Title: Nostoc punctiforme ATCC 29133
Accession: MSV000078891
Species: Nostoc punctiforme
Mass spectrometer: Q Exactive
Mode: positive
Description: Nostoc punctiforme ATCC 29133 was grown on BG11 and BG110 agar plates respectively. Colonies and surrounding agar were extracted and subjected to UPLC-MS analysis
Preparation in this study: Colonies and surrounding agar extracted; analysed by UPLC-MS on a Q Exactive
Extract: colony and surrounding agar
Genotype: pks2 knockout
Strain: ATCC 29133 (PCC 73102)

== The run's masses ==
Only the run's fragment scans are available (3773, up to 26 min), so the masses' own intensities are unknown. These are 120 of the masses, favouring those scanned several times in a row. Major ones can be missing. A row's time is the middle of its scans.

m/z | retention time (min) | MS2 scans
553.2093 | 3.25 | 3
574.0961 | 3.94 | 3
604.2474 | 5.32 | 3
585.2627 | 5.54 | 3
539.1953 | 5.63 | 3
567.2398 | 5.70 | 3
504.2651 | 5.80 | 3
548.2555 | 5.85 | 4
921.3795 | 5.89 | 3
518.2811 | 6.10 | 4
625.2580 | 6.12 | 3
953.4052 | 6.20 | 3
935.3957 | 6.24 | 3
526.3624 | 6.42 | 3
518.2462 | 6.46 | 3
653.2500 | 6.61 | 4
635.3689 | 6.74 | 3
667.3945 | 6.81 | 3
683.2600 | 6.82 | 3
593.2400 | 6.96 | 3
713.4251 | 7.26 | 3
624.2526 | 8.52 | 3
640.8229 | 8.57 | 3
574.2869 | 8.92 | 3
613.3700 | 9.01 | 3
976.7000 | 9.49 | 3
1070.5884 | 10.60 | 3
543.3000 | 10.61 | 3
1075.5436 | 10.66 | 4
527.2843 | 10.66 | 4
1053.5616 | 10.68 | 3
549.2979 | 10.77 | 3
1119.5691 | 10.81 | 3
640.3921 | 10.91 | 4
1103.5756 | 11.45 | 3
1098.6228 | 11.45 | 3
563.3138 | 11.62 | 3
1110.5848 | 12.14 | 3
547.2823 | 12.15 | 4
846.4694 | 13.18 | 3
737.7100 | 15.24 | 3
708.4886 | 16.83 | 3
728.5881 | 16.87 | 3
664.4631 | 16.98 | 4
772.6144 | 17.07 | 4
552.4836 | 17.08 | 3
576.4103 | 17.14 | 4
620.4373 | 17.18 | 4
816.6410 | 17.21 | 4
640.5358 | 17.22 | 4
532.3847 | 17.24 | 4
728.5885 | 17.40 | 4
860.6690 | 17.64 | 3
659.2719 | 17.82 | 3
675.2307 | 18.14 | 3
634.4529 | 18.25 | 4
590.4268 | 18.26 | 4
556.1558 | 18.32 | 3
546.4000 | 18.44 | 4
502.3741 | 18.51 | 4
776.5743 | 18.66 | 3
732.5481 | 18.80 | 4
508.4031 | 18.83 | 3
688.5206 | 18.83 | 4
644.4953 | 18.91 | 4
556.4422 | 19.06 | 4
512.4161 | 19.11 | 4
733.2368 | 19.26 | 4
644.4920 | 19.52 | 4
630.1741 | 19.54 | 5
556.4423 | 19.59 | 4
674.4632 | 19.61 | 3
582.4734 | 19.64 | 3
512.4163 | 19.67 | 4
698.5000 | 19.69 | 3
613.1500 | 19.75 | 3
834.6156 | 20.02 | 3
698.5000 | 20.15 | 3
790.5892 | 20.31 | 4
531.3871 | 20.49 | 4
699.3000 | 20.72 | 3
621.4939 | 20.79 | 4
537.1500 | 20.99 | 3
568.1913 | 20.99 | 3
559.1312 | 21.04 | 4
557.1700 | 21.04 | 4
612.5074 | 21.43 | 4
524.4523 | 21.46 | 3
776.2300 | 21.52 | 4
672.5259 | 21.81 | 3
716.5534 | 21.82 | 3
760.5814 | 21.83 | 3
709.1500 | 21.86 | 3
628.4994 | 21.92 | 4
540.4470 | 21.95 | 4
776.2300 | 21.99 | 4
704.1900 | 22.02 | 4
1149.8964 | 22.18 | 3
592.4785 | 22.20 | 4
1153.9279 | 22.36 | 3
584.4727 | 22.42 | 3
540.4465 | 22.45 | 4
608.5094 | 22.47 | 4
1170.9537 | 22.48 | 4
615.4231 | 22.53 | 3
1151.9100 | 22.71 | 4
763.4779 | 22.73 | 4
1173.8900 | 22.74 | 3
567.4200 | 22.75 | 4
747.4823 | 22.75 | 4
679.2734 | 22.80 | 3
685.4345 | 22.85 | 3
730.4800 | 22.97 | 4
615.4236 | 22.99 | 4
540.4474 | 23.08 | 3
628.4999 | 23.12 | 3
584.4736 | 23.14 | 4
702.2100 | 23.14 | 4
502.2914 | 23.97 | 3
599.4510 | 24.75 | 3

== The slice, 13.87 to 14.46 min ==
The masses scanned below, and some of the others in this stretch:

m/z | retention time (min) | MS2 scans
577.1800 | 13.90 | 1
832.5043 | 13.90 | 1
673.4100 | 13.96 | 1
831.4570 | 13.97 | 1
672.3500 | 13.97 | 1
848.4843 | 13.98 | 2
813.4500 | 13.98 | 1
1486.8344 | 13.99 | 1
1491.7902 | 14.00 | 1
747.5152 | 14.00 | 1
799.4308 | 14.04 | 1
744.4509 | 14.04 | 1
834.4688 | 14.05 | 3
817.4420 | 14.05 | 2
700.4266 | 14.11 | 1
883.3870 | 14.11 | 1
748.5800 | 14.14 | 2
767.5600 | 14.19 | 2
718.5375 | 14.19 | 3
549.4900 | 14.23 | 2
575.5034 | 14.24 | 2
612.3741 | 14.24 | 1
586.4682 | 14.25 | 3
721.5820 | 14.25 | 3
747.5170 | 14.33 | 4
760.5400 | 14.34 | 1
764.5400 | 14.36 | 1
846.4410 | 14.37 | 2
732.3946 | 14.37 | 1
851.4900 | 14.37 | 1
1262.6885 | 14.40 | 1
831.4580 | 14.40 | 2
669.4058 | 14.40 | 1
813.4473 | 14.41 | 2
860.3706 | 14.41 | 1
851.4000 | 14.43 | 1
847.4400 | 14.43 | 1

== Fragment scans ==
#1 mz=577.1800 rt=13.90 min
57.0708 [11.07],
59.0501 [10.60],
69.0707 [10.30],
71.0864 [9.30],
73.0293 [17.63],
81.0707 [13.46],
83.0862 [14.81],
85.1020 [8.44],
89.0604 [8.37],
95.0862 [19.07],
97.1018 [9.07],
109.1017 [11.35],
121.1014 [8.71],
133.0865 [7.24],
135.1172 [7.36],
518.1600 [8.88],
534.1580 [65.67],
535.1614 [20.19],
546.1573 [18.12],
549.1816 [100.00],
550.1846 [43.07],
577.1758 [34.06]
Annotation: Small ions: 135.1172 C10H15+, 121.1014 C9H13+, 109.1017 C8H13+, 97.1018 C7H13+, 95.0862 C7H11+, 89.0604 C4H9O2+, 85.1020 C6H13+, 83.0862 C6H11+, 81.0707 C6H9+, 73.0293 C3H5O2+, 71.0864 C5H11+, 69.0707 C5H9+, 59.0501 C3H7O+, 57.0708 C4H9+.

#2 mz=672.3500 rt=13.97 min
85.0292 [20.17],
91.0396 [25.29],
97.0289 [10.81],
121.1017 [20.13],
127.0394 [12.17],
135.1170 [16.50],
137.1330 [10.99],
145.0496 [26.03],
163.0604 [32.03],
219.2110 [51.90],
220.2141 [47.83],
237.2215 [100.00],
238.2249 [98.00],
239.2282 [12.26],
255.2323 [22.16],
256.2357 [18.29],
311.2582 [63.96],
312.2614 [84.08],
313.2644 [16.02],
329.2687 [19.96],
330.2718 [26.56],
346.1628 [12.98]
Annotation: Small ions: 137.1330 C10H17+, 135.1170 C10H15+, 121.1017 C9H13+, 91.0396 C3H7O3+, 85.0292 C4H5O2+.

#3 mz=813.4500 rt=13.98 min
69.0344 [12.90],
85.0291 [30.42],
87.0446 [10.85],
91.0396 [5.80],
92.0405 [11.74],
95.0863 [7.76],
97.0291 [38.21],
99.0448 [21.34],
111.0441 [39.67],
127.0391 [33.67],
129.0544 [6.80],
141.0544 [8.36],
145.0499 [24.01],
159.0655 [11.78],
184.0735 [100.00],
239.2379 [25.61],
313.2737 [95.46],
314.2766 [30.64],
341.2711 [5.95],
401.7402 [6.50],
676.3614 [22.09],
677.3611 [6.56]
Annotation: Small ions: 95.0863 C7H11+, 91.0396 C3H7O3+, 87.0446 C4H7O2+, 85.0291 C4H5O2+, 69.0344 C4H5O+.

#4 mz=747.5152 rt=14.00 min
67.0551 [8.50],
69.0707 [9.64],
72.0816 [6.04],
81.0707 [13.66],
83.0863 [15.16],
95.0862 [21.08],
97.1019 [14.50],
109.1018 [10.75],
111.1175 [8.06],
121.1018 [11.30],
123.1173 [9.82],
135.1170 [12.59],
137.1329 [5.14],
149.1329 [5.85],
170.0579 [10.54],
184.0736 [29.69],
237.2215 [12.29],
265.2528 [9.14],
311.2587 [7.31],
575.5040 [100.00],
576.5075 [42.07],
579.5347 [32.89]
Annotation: Ion C40H76O10P+, likely [M+H]+ of C40H75O10P; structure open. Confidence 0.96. Class: Glycerophospholipids.
Peaks:
67.0551: C5H7+
69.0707: C5H9+
81.0707: C6H9+
83.0863: C6H11+
95.0862: C7H11+
97.1019: C7H13+
109.1018: C8H13+
111.1175: C8H15+
121.1018: C9H13+
123.1173: C9H15+
135.1170: C10H15+
137.1329: C10H17+
149.1329: C11H17+
170.0579: C8H10O4+•
237.2215: C16H29O+
265.2528: C18H33O+
311.2587: C19H35O3+
575.5040: C37H67O4+ (loss of C3H9O6P)
579.5347: C37H71O4+ (loss of C3H5O6P)

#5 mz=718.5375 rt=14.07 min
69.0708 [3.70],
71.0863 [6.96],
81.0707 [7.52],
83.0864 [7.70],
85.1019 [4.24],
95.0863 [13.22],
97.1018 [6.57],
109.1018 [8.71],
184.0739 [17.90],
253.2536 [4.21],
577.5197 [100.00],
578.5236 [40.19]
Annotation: The ion is C39H77NO8P+. Confidence 1.00.
Peaks:
71.0863: C5H11+
81.0707: C6H9+
83.0864: C6H11+
85.1019: C6H13+
95.0863: C7H11+
97.1018: C7H13+
109.1018: C8H13+
184.0739: C5H15NO4P+
253.2536: C17H33O+
577.5197: C37H69O4+ (loss of C2H8NO4P)

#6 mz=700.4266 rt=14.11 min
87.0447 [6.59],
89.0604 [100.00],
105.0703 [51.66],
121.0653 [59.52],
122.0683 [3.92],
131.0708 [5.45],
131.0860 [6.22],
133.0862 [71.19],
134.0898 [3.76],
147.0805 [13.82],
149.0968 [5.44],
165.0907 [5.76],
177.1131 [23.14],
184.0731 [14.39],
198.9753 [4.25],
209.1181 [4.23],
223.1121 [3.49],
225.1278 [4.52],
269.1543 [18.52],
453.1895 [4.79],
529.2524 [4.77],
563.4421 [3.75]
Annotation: Ion C36H62NO12+, likely [M+NH4]+ of C36H58O12; structure open. Confidence 0.94.
Peaks:
87.0447: C4H7O2+
89.0604: C4H9O2+
105.0703: C8H9+
121.0653: C8H9O+
131.0708: C6H11O3+
131.0860: C10H11+
133.0862: C6H13O3+
147.0805: C10H11O+
149.0968: C10H13O+
165.0907: C10H13O2+
177.1131: C8H17O4+
209.1181: C12H17O3+
225.1278: C16H17O+
269.1543: C18H21O2+

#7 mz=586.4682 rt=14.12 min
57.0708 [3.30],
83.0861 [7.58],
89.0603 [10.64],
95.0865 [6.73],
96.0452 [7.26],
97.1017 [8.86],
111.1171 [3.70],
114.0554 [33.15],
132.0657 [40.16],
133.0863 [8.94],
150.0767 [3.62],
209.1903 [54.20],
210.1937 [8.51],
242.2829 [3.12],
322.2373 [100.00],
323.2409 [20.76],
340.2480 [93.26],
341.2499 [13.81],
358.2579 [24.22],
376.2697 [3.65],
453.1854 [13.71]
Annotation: Ion C33H64NO7+, likely [M+H]+ of C33H63NO7; structure open. Confidence 0.98.
Peaks:
83.0861: C6H11+
95.0865: C7H11+
96.0452: C5H6NO+
97.1017: C7H13+
114.0554: C5H8NO2+
132.0657: C5H10NO3+
209.1903: C14H25O+
340.2480: C19H34NO4+

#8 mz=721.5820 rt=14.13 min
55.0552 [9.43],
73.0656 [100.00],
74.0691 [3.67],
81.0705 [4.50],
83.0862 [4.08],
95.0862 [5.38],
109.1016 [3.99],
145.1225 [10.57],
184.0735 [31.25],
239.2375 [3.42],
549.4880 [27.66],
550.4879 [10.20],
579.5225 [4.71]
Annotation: Small ions: 95.0862 C7H11+, 73.0656 C4H9O+, 55.0552 C4H7+.

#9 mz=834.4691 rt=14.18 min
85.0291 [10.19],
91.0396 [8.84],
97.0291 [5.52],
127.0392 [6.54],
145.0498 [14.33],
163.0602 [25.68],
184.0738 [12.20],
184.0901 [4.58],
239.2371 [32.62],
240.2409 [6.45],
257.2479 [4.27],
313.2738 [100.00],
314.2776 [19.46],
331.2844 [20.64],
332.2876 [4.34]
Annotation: Ion C37H72NO19+, likely [M+NH4]+ of C37H68O19; structure open. A better scan would help confirm this. Confidence 0.75.
Peaks:
85.0291: C4H5O2+
91.0396: C3H7O3+
97.0291: C5H5O2+
127.0392: C6H7O3+
145.0498: C6H9O4+
163.0602: C6H11O5+
239.2371: C16H31O+
257.2479: C16H33O2+
313.2738: C19H37O3+
331.2844: C19H39O4+

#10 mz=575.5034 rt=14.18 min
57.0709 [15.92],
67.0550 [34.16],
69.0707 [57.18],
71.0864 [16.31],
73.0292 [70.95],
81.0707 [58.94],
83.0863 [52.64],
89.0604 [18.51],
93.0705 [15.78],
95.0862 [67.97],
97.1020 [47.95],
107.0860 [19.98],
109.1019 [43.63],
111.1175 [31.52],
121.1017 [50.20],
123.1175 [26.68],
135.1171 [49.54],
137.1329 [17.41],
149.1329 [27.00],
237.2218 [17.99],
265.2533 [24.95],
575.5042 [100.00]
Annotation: Ion formula probably C37H67O4+. Confidence 0.78. Class: Glycerolipids.
Peaks:
57.0709: C4H9+
67.0550: C5H7+
69.0707: C5H9+
71.0864: C5H11+
73.0292: C3H5O2+
81.0707: C6H9+
83.0863: C6H11+
93.0705: C7H9+
95.0862: C7H11+
97.1020: C7H13+
107.0860: C8H11+
109.1019: C8H13+
111.1175: C8H15+
121.1017: C9H13+
123.1175: C9H15+
135.1171: C10H15+
137.1329: C10H17+
149.1329: C11H17+
237.2218: C16H29O+
265.2533: C18H33O+
575.5042: precursor

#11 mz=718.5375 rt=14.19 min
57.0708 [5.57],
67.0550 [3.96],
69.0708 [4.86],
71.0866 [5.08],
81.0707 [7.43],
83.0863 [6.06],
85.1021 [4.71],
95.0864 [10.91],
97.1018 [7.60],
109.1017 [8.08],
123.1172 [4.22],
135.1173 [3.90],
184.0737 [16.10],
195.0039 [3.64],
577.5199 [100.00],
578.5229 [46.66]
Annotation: The ion is C39H77NO8P+. Confidence 0.98. Class: Glycerophospholipids.
Peaks:
57.0708: C4H9+
69.0708: C5H9+
71.0866: C5H11+
81.0707: C6H9+
83.0863: C6H11+
85.1021: C6H13+
95.0864: C7H11+
97.1018: C7H13+
109.1017: C8H13+
123.1172: C9H15+
184.0737: C5H15NO4P+
577.5199: C37H69O4+ (loss of C2H8NO4P)

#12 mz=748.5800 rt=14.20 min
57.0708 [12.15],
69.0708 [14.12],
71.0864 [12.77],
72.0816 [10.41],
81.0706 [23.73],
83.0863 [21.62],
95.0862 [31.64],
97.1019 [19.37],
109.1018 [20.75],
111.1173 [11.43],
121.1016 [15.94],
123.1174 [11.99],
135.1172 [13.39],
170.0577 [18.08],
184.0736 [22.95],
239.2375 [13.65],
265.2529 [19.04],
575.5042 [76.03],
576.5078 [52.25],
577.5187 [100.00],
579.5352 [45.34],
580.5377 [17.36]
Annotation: Small ions: 135.1172 C10H15+, 123.1174 C9H15+, 121.1016 C9H13+, 111.1173 C8H15+, 109.1018 C8H13+, 97.1019 C7H13+, 95.0862 C7H11+, 83.0863 C6H11+, 81.0706 C6H9+, 72.0816 C4H10N+, 71.0864 C5H11+, 69.0708 C5H9+, 57.0708 C4H9+.

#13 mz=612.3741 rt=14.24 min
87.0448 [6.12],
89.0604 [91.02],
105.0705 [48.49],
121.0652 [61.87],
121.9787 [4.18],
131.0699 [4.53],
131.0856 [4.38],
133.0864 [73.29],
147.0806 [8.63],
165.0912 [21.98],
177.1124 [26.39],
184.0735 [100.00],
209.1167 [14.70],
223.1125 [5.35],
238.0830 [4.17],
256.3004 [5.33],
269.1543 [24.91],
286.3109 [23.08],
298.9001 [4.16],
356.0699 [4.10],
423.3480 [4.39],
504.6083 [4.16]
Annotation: Tentative formulas, best first: C32H54NO10+ 0.54. Top candidate: [M+NH4]+ of C32H50O10. Under C32H54NO10+: fragment formulas: 423.3480 C26H47O4+, 286.3109 C18H40NO+, 269.1543 C18H21O2+, 256.3004 C17H38N+, 223.1125 C16H15O+, 177.1124 C8H17O4+, 165.0912 C10H13O2+, 147.0806 C10H11O+, 133.0864 C6H13O3+, 131.0856 C10H11+, 131.0699 C6H11O3+, 121.0652 C8H9O+, 105.0705 C8H9+, 89.0604 C4H9O2+, 87.0448 C4H7O2+.

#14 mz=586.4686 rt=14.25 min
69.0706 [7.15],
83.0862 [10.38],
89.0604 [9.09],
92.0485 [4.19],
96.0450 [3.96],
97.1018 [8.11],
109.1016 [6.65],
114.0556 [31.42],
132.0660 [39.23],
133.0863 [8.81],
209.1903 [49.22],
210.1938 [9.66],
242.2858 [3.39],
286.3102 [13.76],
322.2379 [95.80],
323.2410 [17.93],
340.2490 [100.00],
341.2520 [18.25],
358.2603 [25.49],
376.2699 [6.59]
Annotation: Ion C33H64NO7+, likely [M+H]+ of C33H63NO7; structure open. Confidence 0.98.
Peaks:
69.0706: C5H9+
83.0862: C6H11+
97.1018: C7H13+
109.1016: C8H13+
114.0556: C5H8NO2+
132.0660: C5H10NO3+
209.1903: C14H25O+
286.3102: C18H40NO+
322.2379: C19H32NO3+
340.2490: C19H34NO4+
358.2603: C19H36NO5+
376.2699: C19H38NO6+

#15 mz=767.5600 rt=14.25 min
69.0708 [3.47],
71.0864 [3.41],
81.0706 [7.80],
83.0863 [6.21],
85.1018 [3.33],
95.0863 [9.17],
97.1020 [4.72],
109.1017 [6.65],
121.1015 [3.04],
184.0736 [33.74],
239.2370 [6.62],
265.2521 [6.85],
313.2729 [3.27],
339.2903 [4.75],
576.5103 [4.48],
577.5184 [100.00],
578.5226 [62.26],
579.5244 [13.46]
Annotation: Small ions: 109.1017 C8H13+, 95.0863 C7H11+, 83.0863 C6H11+, 81.0706 C6H9+.

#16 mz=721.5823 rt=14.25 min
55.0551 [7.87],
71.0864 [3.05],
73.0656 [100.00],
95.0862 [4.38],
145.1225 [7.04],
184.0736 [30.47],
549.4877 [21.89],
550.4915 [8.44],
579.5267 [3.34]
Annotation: Small ions: 73.0656 C4H9O+, 55.0551 C4H7+.

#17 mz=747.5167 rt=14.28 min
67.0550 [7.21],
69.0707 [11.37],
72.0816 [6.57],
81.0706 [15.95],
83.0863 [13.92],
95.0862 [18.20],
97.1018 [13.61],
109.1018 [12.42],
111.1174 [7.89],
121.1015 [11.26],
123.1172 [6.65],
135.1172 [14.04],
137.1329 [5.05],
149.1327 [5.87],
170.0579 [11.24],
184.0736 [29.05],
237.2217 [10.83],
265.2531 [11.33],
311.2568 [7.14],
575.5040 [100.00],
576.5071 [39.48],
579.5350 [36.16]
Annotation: Ion C40H76O10P+, likely [M+H]+ of C40H75O10P; structure open. Confidence 0.96. Class: Glycerophospholipids.
Peaks:
67.0550: C5H7+
69.0707: C5H9+
81.0706: C6H9+
83.0863: C6H11+
95.0862: C7H11+
97.1018: C7H13+
109.1018: C8H13+
111.1174: C8H15+
121.1015: C9H13+
123.1172: C9H15+
135.1172: C10H15+
137.1329: C10H17+
149.1327: C11H17+
170.0579: C8H10O4+•
237.2217: C16H29O+
265.2531: C18H33O+
575.5040: C37H67O4+ (loss of C3H9O6P)
579.5350: C37H71O4+ (loss of C3H5O6P)

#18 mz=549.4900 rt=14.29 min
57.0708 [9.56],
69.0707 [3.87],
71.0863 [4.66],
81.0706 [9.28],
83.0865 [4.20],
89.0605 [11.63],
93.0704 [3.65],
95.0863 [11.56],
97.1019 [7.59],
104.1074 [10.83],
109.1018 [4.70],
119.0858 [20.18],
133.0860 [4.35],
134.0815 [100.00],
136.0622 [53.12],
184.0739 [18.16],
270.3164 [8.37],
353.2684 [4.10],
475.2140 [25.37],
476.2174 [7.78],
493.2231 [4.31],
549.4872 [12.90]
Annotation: Ion formula probably C35H65O4+. Some main peaks are unassigned, so the spectrum may be mixed.

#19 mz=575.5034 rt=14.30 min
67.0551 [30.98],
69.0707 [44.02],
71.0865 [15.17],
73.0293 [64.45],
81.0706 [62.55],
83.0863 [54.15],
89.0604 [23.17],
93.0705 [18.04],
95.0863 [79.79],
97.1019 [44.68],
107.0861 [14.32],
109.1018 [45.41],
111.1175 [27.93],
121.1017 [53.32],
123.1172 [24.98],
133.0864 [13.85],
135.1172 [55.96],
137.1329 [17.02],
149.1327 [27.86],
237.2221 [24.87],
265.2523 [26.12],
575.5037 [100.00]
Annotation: Ion formula probably C37H67O4+. Confidence 0.78. Class: Glycerolipids.
Peaks:
67.0551: C5H7+
69.0707: C5H9+
71.0865: C5H11+
73.0293: C3H5O2+
81.0706: C6H9+
83.0863: C6H11+
93.0705: C7H9+
95.0863: C7H11+
97.1019: C7H13+
107.0861: C8H11+
109.1018: C8H13+
111.1175: C8H15+
121.1017: C9H13+
123.1172: C9H15+
135.1172: C10H15+
137.1329: C10H17+
149.1327: C11H17+
237.2221: C16H29O+
265.2523: C18H33O+
575.5037: precursor

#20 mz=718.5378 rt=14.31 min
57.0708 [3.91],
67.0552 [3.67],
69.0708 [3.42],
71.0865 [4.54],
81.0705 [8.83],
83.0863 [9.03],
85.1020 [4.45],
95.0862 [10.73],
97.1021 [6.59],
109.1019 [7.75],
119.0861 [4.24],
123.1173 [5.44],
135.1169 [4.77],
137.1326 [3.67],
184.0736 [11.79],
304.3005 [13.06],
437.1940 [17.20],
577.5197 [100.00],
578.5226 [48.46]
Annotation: The ion is C39H77NO8P+. Confidence 1.00. Class: Glycerophospholipids.
Peaks:
71.0865: C5H11+
81.0705: C6H9+
83.0863: C6H11+
85.1020: C6H13+
95.0862: C7H11+
97.1021: C7H13+
109.1019: C8H13+
119.0861: C9H11+
123.1173: C9H15+
135.1169: C10H15+
184.0736: C5H15NO4P+
304.3005: C21H38N+
577.5197: C37H69O4+ (loss of C2H8NO4P)

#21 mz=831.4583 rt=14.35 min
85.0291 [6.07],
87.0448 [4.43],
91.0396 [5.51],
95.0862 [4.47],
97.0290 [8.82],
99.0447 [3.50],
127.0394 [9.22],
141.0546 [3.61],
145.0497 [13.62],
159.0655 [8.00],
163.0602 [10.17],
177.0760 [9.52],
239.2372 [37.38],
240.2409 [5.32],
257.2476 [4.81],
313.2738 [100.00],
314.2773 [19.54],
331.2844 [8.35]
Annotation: Small ions: 91.0396 C3H7O3+, 85.0291 C4H5O2+.

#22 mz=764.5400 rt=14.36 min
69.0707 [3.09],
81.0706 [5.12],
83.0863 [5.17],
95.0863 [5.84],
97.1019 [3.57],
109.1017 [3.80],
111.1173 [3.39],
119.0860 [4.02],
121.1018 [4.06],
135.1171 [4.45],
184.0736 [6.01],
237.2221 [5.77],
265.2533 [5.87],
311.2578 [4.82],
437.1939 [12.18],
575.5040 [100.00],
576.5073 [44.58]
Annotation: Lipid: PG 34:2 (C40H75O10P, [M+NH4]+).
Peaks:
81.0706: C6H9+
83.0863: C6H11+
95.0863: C7H11+
119.0860: C9H11+
121.1018: C9H13+
135.1171: C10H15+
237.2221: C16H29O+
265.2533: C18H33O+
311.2578: C19H35O3+
437.1939: C19H34O9P+
575.5040: C37H67O4+

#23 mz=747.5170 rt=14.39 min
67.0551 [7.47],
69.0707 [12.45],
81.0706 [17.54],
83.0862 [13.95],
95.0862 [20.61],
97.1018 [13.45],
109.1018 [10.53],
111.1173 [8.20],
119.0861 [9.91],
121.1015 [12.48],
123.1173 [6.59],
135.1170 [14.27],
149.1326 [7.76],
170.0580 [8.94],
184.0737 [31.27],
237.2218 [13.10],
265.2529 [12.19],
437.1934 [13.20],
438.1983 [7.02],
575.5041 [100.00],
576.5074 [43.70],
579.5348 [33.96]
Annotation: Tentative formulas, best first: C40H76O10P+ 0.39. Small ions: 149.1326 C11H17+, 135.1170 C10H15+, 123.1173 C9H15+, 121.1015 C9H13+, 119.0861 C9H11+, 111.1173 C8H15+, 109.1018 C8H13+, 97.1018 C7H13+, 95.0862 C7H11+, 83.0862 C6H11+, 81.0706 C6H9+, 69.0707 C5H9+, 67.0551 C5H7+.

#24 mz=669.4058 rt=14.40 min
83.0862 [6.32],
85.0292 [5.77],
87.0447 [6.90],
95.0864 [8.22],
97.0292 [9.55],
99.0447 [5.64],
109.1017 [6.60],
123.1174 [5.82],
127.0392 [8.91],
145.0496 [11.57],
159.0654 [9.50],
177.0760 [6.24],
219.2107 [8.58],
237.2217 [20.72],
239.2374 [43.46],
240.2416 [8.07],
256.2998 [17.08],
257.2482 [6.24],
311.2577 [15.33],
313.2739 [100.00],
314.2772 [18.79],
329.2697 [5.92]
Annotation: Ion formula probably C32H61O14+. Confidence 0.58.
Peaks:
83.0862: C6H11+
85.0292: C4H5O2+
87.0447: C4H7O2+
95.0864: C7H11+
97.0292: C5H5O2+
99.0447: C5H7O2+
109.1017: C8H13+
123.1174: C9H15+
127.0392: C6H7O3+
145.0496: C6H9O4+
159.0654: C7H11O4+
177.0760: C7H13O5+
219.2107: C16H27+
237.2217: C16H29O+
239.2374: C16H31O+
257.2482: C16H33O2+
311.2577: C19H35O3+
313.2739: C19H37O3+
329.2697: C19H37O4+

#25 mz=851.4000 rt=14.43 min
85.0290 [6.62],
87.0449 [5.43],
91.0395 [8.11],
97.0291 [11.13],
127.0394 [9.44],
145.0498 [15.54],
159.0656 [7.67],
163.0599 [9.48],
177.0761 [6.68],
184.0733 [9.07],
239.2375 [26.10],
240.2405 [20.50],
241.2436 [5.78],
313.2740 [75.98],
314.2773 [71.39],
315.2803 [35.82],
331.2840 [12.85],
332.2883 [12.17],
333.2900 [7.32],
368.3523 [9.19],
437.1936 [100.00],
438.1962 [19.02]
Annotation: Small ions: 91.0395 C3H7O3+, 87.0449 C4H7O2+, 85.0290 C4H5O2+.

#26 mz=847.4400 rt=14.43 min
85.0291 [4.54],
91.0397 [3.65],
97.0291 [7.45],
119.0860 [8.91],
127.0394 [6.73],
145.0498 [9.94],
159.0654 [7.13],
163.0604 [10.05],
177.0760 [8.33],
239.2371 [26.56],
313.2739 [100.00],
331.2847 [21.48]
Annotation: Ion formula probably C48H59N6O8+. Confidence 0.63.
Peaks:
85.0291: C4H5O2+
97.0291: C5H5O2+
119.0860: C9H11+
127.0394: C6H7O3+
145.0498: C6H9O4+
159.0654: C7H11O4+
163.0604: C6H11O5+
177.0760: C7H13O5+
239.2371: C16H31O+

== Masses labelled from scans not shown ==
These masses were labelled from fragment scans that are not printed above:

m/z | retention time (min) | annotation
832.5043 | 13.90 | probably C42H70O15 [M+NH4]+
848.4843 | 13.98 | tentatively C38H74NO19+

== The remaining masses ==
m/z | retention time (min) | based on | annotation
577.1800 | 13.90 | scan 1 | unassigned
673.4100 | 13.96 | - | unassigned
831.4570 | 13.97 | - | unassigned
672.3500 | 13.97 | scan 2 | unassigned
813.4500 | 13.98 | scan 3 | unassigned
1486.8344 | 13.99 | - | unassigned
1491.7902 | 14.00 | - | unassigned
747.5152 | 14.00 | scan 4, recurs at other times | probably C40H75O10P [M+H]+ (perhaps background, or a peak's tail)
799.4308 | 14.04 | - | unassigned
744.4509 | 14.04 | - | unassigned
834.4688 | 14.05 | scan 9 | probably C37H68O19 [M+NH4]+
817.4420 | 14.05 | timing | probably [M+H]+ of the molecule that gives 834.4688 (C37H68O19)
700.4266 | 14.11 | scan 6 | probably C36H58O12 [M+NH4]+
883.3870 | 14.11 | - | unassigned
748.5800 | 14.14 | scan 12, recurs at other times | unassigned (perhaps background, or a peak's tail)
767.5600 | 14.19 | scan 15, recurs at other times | unassigned (perhaps background, or a peak's tail)
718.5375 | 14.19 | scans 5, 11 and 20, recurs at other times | C39H77NO8P+ (perhaps background, or a peak's tail)
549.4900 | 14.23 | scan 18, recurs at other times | tentatively C35H65O4+ (the spectrum may be mixed) (perhaps background, or a peak's tail)
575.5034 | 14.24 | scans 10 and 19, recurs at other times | tentatively C37H67O4+ (perhaps background, or a peak's tail)
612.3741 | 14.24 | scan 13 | unassigned
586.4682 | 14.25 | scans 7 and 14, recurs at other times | probably C33H63NO7 [M+H]+ (perhaps background, or a peak's tail)
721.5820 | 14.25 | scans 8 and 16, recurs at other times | unassigned (perhaps background, or a peak's tail)
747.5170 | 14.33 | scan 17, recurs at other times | probably C40H75O10P [M+H]+ (perhaps background, or a peak's tail)
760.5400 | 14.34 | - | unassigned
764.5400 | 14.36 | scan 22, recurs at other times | PG 34:2 or its isomer BMP, C40H75O10P [M+NH4]+ (perhaps background, or a peak's tail)
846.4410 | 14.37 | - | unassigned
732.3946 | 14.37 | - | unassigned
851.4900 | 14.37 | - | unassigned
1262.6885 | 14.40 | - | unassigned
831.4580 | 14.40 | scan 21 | unassigned
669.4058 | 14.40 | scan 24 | tentatively C32H61O14+
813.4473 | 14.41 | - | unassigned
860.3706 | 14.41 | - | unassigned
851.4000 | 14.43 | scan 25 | unassigned
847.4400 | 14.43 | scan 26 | tentatively C48H59N6O8+

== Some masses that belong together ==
- At 14.05 min, 2 masses probably come from one molecule, C37H68O19: 834.4688 [M+NH4]+ and 817.4420 [M+H]+.